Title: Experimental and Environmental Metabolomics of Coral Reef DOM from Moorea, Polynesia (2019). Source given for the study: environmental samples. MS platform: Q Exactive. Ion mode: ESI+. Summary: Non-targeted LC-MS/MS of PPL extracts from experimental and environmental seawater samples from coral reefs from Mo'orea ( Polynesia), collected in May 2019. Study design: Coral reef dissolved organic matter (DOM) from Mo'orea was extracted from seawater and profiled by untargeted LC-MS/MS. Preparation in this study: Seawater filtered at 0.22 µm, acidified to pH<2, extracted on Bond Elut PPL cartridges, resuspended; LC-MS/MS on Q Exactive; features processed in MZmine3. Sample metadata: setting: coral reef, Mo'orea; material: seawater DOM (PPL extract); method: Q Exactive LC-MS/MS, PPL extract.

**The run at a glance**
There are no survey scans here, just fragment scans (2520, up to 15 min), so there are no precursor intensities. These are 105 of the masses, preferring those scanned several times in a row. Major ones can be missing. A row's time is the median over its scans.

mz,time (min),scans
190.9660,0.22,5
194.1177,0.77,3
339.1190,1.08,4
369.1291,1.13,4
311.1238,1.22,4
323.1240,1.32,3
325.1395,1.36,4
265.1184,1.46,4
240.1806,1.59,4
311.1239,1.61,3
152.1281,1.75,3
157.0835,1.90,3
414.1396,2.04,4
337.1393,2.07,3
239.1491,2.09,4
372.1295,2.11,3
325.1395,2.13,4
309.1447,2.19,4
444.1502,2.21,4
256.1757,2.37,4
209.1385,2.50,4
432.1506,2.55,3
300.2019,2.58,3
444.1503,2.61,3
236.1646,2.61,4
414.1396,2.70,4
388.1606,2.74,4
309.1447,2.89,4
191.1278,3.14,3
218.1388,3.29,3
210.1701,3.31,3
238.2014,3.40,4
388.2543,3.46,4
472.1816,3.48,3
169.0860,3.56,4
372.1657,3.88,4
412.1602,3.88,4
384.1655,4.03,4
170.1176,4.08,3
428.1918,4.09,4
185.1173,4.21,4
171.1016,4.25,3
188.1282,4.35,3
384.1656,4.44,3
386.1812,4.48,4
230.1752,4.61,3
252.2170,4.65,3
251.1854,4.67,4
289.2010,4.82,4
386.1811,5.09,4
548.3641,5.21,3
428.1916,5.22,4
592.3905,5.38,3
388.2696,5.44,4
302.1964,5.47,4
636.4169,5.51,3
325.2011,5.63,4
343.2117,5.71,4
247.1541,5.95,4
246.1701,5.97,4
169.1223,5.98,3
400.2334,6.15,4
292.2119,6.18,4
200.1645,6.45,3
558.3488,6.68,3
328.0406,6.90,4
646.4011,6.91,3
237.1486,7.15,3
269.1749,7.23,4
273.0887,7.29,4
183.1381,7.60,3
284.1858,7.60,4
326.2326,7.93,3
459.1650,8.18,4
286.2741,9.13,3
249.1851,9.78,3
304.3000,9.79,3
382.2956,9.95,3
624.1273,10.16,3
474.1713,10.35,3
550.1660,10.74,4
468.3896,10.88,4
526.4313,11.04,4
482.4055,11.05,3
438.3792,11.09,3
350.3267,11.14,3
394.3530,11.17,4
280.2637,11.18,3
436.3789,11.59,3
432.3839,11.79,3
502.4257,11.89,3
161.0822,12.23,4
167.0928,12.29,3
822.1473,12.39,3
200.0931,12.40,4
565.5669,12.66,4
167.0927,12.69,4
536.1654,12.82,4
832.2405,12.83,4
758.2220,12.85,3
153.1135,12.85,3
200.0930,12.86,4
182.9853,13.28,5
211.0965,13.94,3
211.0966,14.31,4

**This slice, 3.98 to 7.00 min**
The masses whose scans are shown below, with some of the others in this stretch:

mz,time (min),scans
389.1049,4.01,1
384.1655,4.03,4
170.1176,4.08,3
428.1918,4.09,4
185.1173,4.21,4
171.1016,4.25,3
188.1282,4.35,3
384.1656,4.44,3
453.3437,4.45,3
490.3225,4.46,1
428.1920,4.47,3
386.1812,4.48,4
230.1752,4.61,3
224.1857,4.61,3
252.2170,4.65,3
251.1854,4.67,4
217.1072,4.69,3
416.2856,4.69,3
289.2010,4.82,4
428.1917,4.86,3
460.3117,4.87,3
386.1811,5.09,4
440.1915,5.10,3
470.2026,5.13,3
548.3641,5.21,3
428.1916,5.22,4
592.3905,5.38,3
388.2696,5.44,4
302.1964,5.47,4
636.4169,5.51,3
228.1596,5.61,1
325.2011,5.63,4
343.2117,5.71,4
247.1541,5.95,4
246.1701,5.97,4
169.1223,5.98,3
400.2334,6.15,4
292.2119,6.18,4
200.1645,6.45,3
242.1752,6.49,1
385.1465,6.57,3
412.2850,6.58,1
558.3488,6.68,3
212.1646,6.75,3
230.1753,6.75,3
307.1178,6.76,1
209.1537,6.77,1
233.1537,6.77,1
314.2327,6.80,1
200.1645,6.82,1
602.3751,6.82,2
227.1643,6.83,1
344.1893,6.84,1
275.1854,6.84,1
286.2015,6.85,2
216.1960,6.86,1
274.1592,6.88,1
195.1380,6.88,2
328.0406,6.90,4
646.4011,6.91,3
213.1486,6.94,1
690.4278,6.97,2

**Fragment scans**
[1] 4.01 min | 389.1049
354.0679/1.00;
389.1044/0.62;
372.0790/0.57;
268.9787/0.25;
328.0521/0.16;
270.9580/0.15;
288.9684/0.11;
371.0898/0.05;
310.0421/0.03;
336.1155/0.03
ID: Ion formula probably C14H22NaO11+. Another ion of the same compound would help confirm this.

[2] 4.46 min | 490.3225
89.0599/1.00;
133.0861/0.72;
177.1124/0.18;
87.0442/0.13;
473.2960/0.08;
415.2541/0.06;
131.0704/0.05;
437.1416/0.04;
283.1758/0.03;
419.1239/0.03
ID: Likely formula C21H44O11 ([M+NH4]+, ion C21H48NO11+). Likely class: Organooxygen compounds.
Assigned peaks: 87.0442: C4H7O2+; 89.0599: C4H9O2+; 131.0704: C6H11O3+; 133.0861: C6H13O3+; 177.1124: C8H17O4+; 415.2541: C18H39O10+; 473.2960: C21H45O11+

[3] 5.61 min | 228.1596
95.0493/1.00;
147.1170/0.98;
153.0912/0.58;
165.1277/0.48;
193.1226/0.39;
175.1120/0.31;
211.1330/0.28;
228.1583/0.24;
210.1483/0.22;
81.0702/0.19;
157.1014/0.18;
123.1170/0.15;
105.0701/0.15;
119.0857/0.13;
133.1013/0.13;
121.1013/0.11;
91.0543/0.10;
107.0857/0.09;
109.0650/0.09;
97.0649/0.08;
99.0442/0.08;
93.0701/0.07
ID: Composition C12H22NO3+; not identified further.
Assigned peaks: 81.0702: C6H9+; 91.0543: C7H7+; 93.0701: C7H9+; 95.0493: C6H7O+; 97.0649: C6H9O+; 99.0442: C5H7O2+; 105.0701: C8H9+; 107.0857: C8H11+; 109.0650: C7H9O+; 119.0857: C9H11+; 121.1013: C9H13+; 123.1170: C9H15+; 133.1013: C10H13+; 147.1170: C11H15+; 153.0912: C9H13O2+; 157.1014: C12H13+; 165.1277: C11H17O+; 175.1120: C12H15O+; 193.1226: C12H17O2+; 210.1483: C12H20NO2+; 211.1330: C12H19O3+; 228.1583: C12H22NO3+ (precursor)

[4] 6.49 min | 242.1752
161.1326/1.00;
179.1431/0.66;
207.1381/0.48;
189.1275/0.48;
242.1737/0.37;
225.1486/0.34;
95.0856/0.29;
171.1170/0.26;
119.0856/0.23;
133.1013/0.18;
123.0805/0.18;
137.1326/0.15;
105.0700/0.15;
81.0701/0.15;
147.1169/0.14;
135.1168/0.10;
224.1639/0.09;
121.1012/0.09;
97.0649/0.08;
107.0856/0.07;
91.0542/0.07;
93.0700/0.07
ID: Composition C13H24NO3+; not identified further.
Assigned peaks: 81.0701: C6H9+; 91.0542: C7H7+; 93.0700: C7H9+; 95.0856: C7H11+; 97.0649: C6H9O+; 105.0700: C8H9+; 107.0856: C8H11+; 119.0856: C9H11+; 121.1012: C9H13+; 123.0805: C8H11O+; 133.1013: C10H13+; 135.1168: C10H15+; 137.1326: C10H17+; 147.1169: C11H15+; 161.1326: C12H17+; 171.1170: C13H15+; 179.1431: C12H19O+; 189.1275: C13H17O+; 207.1381: C13H19O2+; 224.1639: C13H22NO2+; 225.1486: C13H21O3+; 242.1737: C13H24NO3+ (precursor)

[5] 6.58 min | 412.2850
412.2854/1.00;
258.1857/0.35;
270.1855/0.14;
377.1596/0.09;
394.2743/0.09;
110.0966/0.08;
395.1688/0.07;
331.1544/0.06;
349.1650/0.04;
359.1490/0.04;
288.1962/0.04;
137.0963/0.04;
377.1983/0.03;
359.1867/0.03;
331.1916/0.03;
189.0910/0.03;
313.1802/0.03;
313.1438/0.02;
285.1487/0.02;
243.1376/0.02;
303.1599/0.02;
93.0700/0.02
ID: Composition C26H38NO3+; not identified further.
Assigned peaks: 93.0700: C7H9+; 110.0966: C7H12N+; 137.0963: C9H13O+; 189.0910: C12H13O2+; 243.1376: C16H19O2+; 258.1857: C17H24NO+; 270.1855: C18H24NO+; 285.1487: C18H21O3+; 288.1962: C18H26NO2+; 313.1802: C20H25O3+; 394.2743: C26H36NO2+; 412.2854: C26H38NO3+ (precursor)

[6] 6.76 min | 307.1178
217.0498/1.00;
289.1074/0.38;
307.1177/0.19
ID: Likely formula C16H18O6 ([M+H]+, ion C16H19O6+).
Assigned peaks: 217.0498: C12H9O4+; 289.1074: C16H17O5+; 307.1177: C16H19O6+ (precursor)

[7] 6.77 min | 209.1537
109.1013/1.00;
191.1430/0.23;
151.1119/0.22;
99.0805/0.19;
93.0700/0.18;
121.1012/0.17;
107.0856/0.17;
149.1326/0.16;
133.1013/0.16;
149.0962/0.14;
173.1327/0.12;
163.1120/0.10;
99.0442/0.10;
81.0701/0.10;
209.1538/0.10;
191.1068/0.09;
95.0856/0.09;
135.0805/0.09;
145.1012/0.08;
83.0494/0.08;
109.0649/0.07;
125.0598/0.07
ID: Composition C13H21O2+; not identified further.
Assigned peaks: 81.0701: C6H9+; 83.0494: C5H7O+; 93.0700: C7H9+; 95.0856: C7H11+; 99.0442: C5H7O2+; 99.0805: C6H11O+; 107.0856: C8H11+; 109.0649: C7H9O+; 109.1013: C8H13+; 121.1012: C9H13+; 125.0598: C7H9O2+; 133.1013: C10H13+; 135.0805: C9H11O+; 145.1012: C11H13+; 149.0962: C10H13O+; 149.1326: C11H17+; 151.1119: C10H15O+; 163.1120: C11H15O+; 173.1327: C13H17+; 191.1430: C13H19O+; 209.1538: C13H21O2+ (precursor)

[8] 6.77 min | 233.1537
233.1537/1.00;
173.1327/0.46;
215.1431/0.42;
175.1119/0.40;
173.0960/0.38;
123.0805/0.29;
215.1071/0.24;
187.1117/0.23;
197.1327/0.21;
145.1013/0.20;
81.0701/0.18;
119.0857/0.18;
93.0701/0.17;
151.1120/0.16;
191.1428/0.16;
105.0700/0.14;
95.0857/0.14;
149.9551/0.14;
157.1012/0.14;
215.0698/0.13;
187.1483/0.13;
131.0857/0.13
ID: Composition C15H21O2+; not identified further.
Assigned peaks: 81.0701: C6H9+; 93.0701: C7H9+; 95.0857: C7H11+; 105.0700: C8H9+; 119.0857: C9H11+; 123.0805: C8H11O+; 131.0857: C10H11+; 145.1013: C11H13+; 151.1120: C10H15O+; 157.1012: C12H13+; 173.0960: C12H13O+; 173.1327: C13H17+; 175.1119: C12H15O+; 187.1117: C13H15O+; 187.1483: C14H19+; 191.1428: C13H19O+; 197.1327: C15H17+; 215.1431: C15H19O+; 233.1537: C15H21O2+ (precursor)

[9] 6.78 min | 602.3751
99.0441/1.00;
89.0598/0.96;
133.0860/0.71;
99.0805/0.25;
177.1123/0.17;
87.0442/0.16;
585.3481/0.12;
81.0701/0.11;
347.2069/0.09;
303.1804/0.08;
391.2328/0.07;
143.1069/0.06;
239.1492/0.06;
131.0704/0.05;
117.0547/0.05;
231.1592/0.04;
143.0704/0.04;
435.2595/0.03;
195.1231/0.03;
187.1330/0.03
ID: Likely formula C27H52O13 ([M+NH4]+, ion C27H56NO13+).
Assigned peaks: 81.0701: C6H9+; 87.0442: C4H7O2+; 89.0598: C4H9O2+; 99.0441: C5H7O2+; 99.0805: C6H11O+; 117.0547: C5H9O3+; 131.0704: C6H11O3+; 133.0860: C6H13O3+; 143.1069: C8H15O2+; 177.1123: C8H17O4+; 239.1492: C10H23O6+; 303.1804: C15H27O6+; 585.3481: C27H53O13+

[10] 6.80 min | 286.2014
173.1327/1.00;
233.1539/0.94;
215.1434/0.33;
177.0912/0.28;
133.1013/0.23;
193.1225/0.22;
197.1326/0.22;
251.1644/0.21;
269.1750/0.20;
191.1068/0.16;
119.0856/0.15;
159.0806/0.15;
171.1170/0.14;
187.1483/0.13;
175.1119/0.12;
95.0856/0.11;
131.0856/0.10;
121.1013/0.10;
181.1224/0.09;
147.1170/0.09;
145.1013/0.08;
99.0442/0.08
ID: Composition C15H28NO4+; not identified further.
Assigned peaks: 95.0856: C7H11+; 99.0442: C5H7O2+; 119.0856: C9H11+; 121.1013: C9H13+; 131.0856: C10H11+; 133.1013: C10H13+; 145.1013: C11H13+; 147.1170: C11H15+; 171.1170: C13H15+; 173.1327: C13H17+; 175.1119: C12H15O+; 181.1224: C11H17O2+; 187.1483: C14H19+; 191.1068: C12H15O2+; 193.1225: C12H17O2+; 197.1326: C15H17+; 215.1434: C15H19O+; 233.1539: C15H21O2+; 251.1644: C15H23O3+; 269.1750: C15H25O4+

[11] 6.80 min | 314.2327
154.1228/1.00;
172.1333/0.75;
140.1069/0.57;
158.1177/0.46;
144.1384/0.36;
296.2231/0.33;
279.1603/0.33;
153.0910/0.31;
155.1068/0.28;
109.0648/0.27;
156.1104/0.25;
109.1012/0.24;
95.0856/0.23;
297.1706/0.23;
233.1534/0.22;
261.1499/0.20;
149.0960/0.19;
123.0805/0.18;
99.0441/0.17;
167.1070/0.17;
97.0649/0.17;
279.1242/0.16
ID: Composition C17H32NO4+; not identified further.
Assigned peaks: 95.0856: C7H11+; 97.0649: C6H9O+; 99.0441: C5H7O2+; 109.0648: C7H9O+; 109.1012: C8H13+; 123.0805: C8H11O+; 140.1069: C8H14NO+; 144.1384: C8H18NO+; 149.0960: C10H13O+; 153.0910: C9H13O2+; 154.1228: C9H16NO+; 155.1068: C9H15O2+; 158.1177: C8H16NO2+; 167.1070: C10H15O2+; 172.1333: C9H18NO2+; 233.1534: C15H21O2+; 296.2231: C17H30NO3+

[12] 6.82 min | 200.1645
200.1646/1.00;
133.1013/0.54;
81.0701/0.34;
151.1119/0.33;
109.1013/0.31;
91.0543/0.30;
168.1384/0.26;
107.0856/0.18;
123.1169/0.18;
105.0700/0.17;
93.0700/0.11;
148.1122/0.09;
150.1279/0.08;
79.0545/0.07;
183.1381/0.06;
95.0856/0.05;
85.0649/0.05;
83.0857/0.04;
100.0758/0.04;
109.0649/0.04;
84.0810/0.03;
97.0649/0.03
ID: Composition C11H22NO2+; not identified further.
Assigned peaks: 79.0545: C6H7+; 81.0701: C6H9+; 83.0857: C6H11+; 84.0810: C5H10N+; 85.0649: C5H9O+; 91.0543: C7H7+; 93.0700: C7H9+; 95.0856: C7H11+; 97.0649: C6H9O+; 100.0758: C5H10NO+; 105.0700: C8H9+; 107.0856: C8H11+; 109.0649: C7H9O+; 109.1013: C8H13+; 123.1169: C9H15+; 133.1013: C10H13+; 148.1122: C10H14N+; 150.1279: C10H16N+; 151.1119: C10H15O+; 168.1384: C10H18NO+; 183.1381: C11H19O2+; 200.1646: C11H22NO2+ (precursor)

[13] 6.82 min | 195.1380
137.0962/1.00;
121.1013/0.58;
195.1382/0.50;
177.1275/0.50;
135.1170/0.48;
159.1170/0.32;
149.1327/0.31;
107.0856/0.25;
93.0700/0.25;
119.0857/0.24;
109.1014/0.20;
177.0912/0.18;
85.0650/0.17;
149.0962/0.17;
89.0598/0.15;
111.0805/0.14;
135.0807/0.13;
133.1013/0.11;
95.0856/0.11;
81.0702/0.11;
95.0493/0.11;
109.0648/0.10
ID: Composition C12H19O2+; not identified further.
Assigned peaks: 81.0702: C6H9+; 85.0650: C5H9O+; 93.0700: C7H9+; 95.0493: C6H7O+; 95.0856: C7H11+; 107.0856: C8H11+; 109.0648: C7H9O+; 109.1014: C8H13+; 111.0805: C7H11O+; 119.0857: C9H11+; 121.1013: C9H13+; 133.1013: C10H13+; 135.0807: C9H11O+; 135.1170: C10H15+; 137.0962: C9H13O+; 149.0962: C10H13O+; 149.1327: C11H17+; 159.1170: C12H15+; 177.1275: C12H17O+; 195.1382: C12H19O2+ (precursor)

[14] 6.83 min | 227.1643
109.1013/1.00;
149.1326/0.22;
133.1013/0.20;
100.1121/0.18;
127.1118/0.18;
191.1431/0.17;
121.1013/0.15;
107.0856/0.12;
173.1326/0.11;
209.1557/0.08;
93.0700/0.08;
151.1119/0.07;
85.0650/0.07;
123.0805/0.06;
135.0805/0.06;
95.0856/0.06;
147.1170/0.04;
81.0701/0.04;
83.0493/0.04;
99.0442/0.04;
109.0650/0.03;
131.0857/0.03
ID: Likely formula C13H22O3 ([M+H]+, ion C13H23O3+).
Assigned peaks: 81.0701: C6H9+; 83.0493: C5H7O+; 85.0650: C5H9O+; 93.0700: C7H9+; 95.0856: C7H11+; 107.0856: C8H11+; 109.1013: C8H13+; 121.1013: C9H13+; 123.0805: C8H11O+; 127.1118: C8H15O+; 133.1013: C10H13+; 147.1170: C11H15+; 149.1326: C11H17+; 151.1119: C10H15O+; 173.1326: C13H17+; 191.1431: C13H19O+

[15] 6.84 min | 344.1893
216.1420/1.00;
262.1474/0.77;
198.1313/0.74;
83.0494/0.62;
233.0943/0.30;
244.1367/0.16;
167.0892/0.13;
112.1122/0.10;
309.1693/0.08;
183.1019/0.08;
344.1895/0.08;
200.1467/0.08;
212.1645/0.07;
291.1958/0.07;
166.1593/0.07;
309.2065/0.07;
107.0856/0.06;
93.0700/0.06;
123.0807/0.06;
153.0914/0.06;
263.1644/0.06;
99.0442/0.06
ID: Likely formula C17H29NO4S ([M+H]+, ion C17H30NO4S+).
Assigned peaks: 83.0494: C5H7O+; 93.0700: C7H9+; 99.0442: C5H7O2+; 107.0856: C8H11+; 112.1122: C7H14N+; 123.0807: C8H11O+; 153.0914: C9H13O2+; 166.1593: C11H20N+; 167.0892: C10H15S+; 183.1019: C10H15O3+; 198.1313: C11H20NS+; 200.1467: C11H22NS+; 212.1645: C12H22NO2+; 216.1420: C11H22NOS+; 244.1367: C12H22NO2S+; 262.1474: C12H24NO3S+; 263.1644: C16H23O3+; 344.1895: C17H30NO4S+ (precursor)

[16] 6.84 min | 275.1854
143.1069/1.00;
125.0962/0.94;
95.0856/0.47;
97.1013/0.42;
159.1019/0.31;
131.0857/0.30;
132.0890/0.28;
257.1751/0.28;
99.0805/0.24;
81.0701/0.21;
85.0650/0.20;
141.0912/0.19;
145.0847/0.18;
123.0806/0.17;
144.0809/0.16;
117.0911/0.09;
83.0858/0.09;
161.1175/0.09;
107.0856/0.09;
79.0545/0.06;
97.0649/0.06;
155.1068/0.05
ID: Likely formula C14H26O5 ([M+H]+, ion C14H27O5+).
Assigned peaks: 79.0545: C6H7+; 81.0701: C6H9+; 83.0858: C6H11+; 85.0650: C5H9O+; 95.0856: C7H11+; 97.0649: C6H9O+; 97.1013: C7H13+; 99.0805: C6H11O+; 107.0856: C8H11+; 117.0911: C6H13O2+; 123.0806: C8H11O+; 125.0962: C8H13O+; 131.0857: C10H11+; 141.0912: C8H13O2+; 143.1069: C8H15O2+; 155.1068: C9H15O2+; 159.1019: C8H15O3+; 161.1175: C8H17O3+; 257.1751: C14H25O4+

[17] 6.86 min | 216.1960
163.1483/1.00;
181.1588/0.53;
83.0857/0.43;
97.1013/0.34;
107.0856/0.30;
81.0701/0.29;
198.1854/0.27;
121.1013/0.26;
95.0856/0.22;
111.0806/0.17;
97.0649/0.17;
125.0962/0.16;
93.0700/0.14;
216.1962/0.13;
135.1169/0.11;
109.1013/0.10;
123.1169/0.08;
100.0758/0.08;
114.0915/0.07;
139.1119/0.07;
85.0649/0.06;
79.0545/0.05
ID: Composition C12H26NO2+; not identified further.
Assigned peaks: 79.0545: C6H7+; 81.0701: C6H9+; 83.0857: C6H11+; 85.0649: C5H9O+; 93.0700: C7H9+; 95.0856: C7H11+; 97.0649: C6H9O+; 97.1013: C7H13+; 100.0758: C5H10NO+; 107.0856: C8H11+; 109.1013: C8H13+; 111.0806: C7H11O+; 114.0915: C6H12NO+; 121.1013: C9H13+; 123.1169: C9H15+; 135.1169: C10H15+; 139.1119: C9H15O+; 163.1483: C12H19+; 181.1588: C12H21O+; 198.1854: C12H24NO+; 216.1962: C12H26NO2+ (precursor)

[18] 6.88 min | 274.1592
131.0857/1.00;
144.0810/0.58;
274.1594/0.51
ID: Likely formula C20H19N ([M+H]+, ion C20H20N+).
Assigned peaks: 131.0857: C10H11+; 144.0810: C10H10N+; 274.1594: C20H20N+ (precursor)

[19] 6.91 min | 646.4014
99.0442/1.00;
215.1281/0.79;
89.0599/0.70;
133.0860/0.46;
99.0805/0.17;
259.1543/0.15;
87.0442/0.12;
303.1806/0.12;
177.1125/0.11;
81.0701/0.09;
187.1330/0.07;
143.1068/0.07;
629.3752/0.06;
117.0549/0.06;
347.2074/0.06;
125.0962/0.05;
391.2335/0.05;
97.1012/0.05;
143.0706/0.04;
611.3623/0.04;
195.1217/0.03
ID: Likely formula C29H56O14 ([M+NH4]+, ion C29H60NO14+).
Assigned peaks: 81.0701: C6H9+; 87.0442: C4H7O2+; 89.0599: C4H9O2+; 97.1012: C7H13+; 99.0442: C5H7O2+; 99.0805: C6H11O+; 117.0549: C5H9O3+; 125.0962: C8H13O+; 133.0860: C6H13O3+; 143.1068: C8H15O2+; 177.1125: C8H17O4+; 187.1330: C10H19O3+; 215.1281: C11H19O4+; 259.1543: C13H23O5+; 303.1806: C15H27O6+; 347.2074: C17H31O7+; 629.3752: C29H57O14+
Structure candidates for C29H56O14 [M+NH4]+, most likely first: C#CCOCCOCCOCCOCCOCCOCCOCCOCCOCCOCCOCCOCCOCCO 0.21; something else 0.79

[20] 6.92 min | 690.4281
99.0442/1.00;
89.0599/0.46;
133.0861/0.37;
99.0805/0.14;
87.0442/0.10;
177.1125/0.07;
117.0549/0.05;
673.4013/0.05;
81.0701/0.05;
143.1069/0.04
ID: Likely formula C31H60O15 ([M+NH4]+, ion C31H64NO15+). Likely class: Organooxygen compounds.
Assigned peaks: 81.0701: C6H9+; 87.0442: C4H7O2+; 89.0599: C4H9O2+; 99.0442: C5H7O2+; 99.0805: C6H11O+; 117.0549: C5H9O3+; 133.0861: C6H13O3+; 177.1125: C8H17O4+; 673.4013: C31H61O15+
Structure candidates for C31H60O15 [M+NH4]+, most likely first: C#CCOCCOCCOCCOCCOCCOCCOCCOCCOCCOCCOCCOCCOCCOCCO 0.19; C=CC(=O)OCCOCCOCCOCCOCCOCCOCCOCCOCCOCCOCCOCCOCCOCC 0.06; something else 0.75

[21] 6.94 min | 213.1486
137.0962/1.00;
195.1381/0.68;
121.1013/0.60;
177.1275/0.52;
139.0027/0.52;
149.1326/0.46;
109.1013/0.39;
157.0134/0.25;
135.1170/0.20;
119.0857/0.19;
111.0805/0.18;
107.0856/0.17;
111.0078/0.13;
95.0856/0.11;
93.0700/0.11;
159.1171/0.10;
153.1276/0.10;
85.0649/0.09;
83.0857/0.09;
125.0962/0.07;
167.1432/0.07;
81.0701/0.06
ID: Likely formula C12H20O3 ([M+H]+, ion C12H21O3+).
Assigned peaks: 81.0701: C6H9+; 83.0857: C6H11+; 85.0649: C5H9O+; 93.0700: C7H9+; 95.0856: C7H11+; 107.0856: C8H11+; 109.1013: C8H13+; 111.0805: C7H11O+; 119.0857: C9H11+; 121.1013: C9H13+; 125.0962: C8H13O+; 135.1170: C10H15+; 137.0962: C9H13O+; 149.1326: C11H17+; 153.1276: C10H17O+; 159.1171: C12H15+; 167.1432: C11H19O+; 177.1275: C12H17O+; 195.1381: C12H19O2+

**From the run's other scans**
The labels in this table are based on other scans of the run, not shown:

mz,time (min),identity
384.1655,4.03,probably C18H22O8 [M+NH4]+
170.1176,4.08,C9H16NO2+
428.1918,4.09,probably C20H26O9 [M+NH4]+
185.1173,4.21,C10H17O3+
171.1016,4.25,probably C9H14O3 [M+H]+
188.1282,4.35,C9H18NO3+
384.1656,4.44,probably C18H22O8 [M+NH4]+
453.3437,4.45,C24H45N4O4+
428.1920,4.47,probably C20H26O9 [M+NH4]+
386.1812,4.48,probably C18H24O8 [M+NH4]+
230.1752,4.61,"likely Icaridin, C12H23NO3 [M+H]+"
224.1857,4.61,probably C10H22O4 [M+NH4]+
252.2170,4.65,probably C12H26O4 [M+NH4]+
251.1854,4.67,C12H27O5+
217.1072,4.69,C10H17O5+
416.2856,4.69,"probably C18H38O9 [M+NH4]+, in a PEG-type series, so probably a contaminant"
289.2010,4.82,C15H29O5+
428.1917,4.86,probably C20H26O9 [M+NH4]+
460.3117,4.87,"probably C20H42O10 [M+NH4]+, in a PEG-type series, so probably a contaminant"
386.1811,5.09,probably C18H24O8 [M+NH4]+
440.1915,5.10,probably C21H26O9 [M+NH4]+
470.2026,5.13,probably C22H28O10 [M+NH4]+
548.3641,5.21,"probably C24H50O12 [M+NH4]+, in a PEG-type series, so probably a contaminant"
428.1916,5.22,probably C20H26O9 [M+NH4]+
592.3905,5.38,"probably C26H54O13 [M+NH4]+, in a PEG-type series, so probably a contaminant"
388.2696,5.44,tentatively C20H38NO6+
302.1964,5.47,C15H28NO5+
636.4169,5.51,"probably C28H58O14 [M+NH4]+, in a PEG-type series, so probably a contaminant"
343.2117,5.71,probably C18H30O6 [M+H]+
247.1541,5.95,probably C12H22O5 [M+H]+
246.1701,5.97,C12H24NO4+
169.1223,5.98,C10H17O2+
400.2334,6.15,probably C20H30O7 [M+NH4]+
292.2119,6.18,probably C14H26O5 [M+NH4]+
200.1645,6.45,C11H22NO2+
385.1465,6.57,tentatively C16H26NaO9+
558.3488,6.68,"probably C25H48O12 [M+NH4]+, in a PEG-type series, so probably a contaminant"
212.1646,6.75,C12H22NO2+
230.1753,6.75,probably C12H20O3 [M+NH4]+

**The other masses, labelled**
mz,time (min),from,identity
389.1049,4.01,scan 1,tentatively C14H22NaO11+
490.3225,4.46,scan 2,"probably C21H44O11 [M+NH4]+, in a PEG-type series, so probably a contaminant"
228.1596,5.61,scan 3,C12H22NO3+
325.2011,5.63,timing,probably [M+H-H2O]+ of the molecule that gives 343.2117 (C18H30O6)
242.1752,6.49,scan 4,C13H24NO3+
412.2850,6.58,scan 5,C26H38NO3+
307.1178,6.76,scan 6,probably C16H18O6 [M+H]+
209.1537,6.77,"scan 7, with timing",probably [M+H-H2O]+ of the molecule that gives 227.1643 (C13H22O3)
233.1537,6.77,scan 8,C15H21O2+
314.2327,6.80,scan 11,C17H32NO4+
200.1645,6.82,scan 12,C11H22NO2+
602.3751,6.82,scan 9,"probably C27H52O13 [M+NH4]+, in a PEG-type series, so probably a contaminant"
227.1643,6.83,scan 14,probably C13H22O3 [M+H]+
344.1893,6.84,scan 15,probably C17H29NO4S [M+H]+
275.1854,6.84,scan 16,probably C14H26O5 [M+H]+
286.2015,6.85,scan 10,C15H28NO4+
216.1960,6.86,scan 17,C12H26NO2+
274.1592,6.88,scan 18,probably C20H19N [M+H]+
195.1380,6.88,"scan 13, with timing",probably [M+H-H2O]+ of the molecule that gives 213.1486 (C12H20O3)
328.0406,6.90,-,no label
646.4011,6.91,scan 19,"probably C29H56O14 [M+NH4]+, in a PEG-type series, so probably a contaminant"
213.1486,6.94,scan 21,probably C12H20O3 [M+H]+
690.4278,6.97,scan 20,"probably C31H60O15 [M+NH4]+, in a PEG-type series, so probably a contaminant"

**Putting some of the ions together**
- At 5.71 min, 2 masses probably come from one molecule, C18H30O6: 343.2117 [M+H]+ and 325.2011 [M+H-H2O]+.
- At 6.83 min, 2 masses probably come from one molecule, C13H22O3: 227.1643 [M+H]+ and 209.1537 [M+H-H2O]+.
- At 6.94 min, 2 masses probably come from one molecule, C12H20O3: 213.1486 [M+H]+ and 195.1380 [M+H-H2O]+.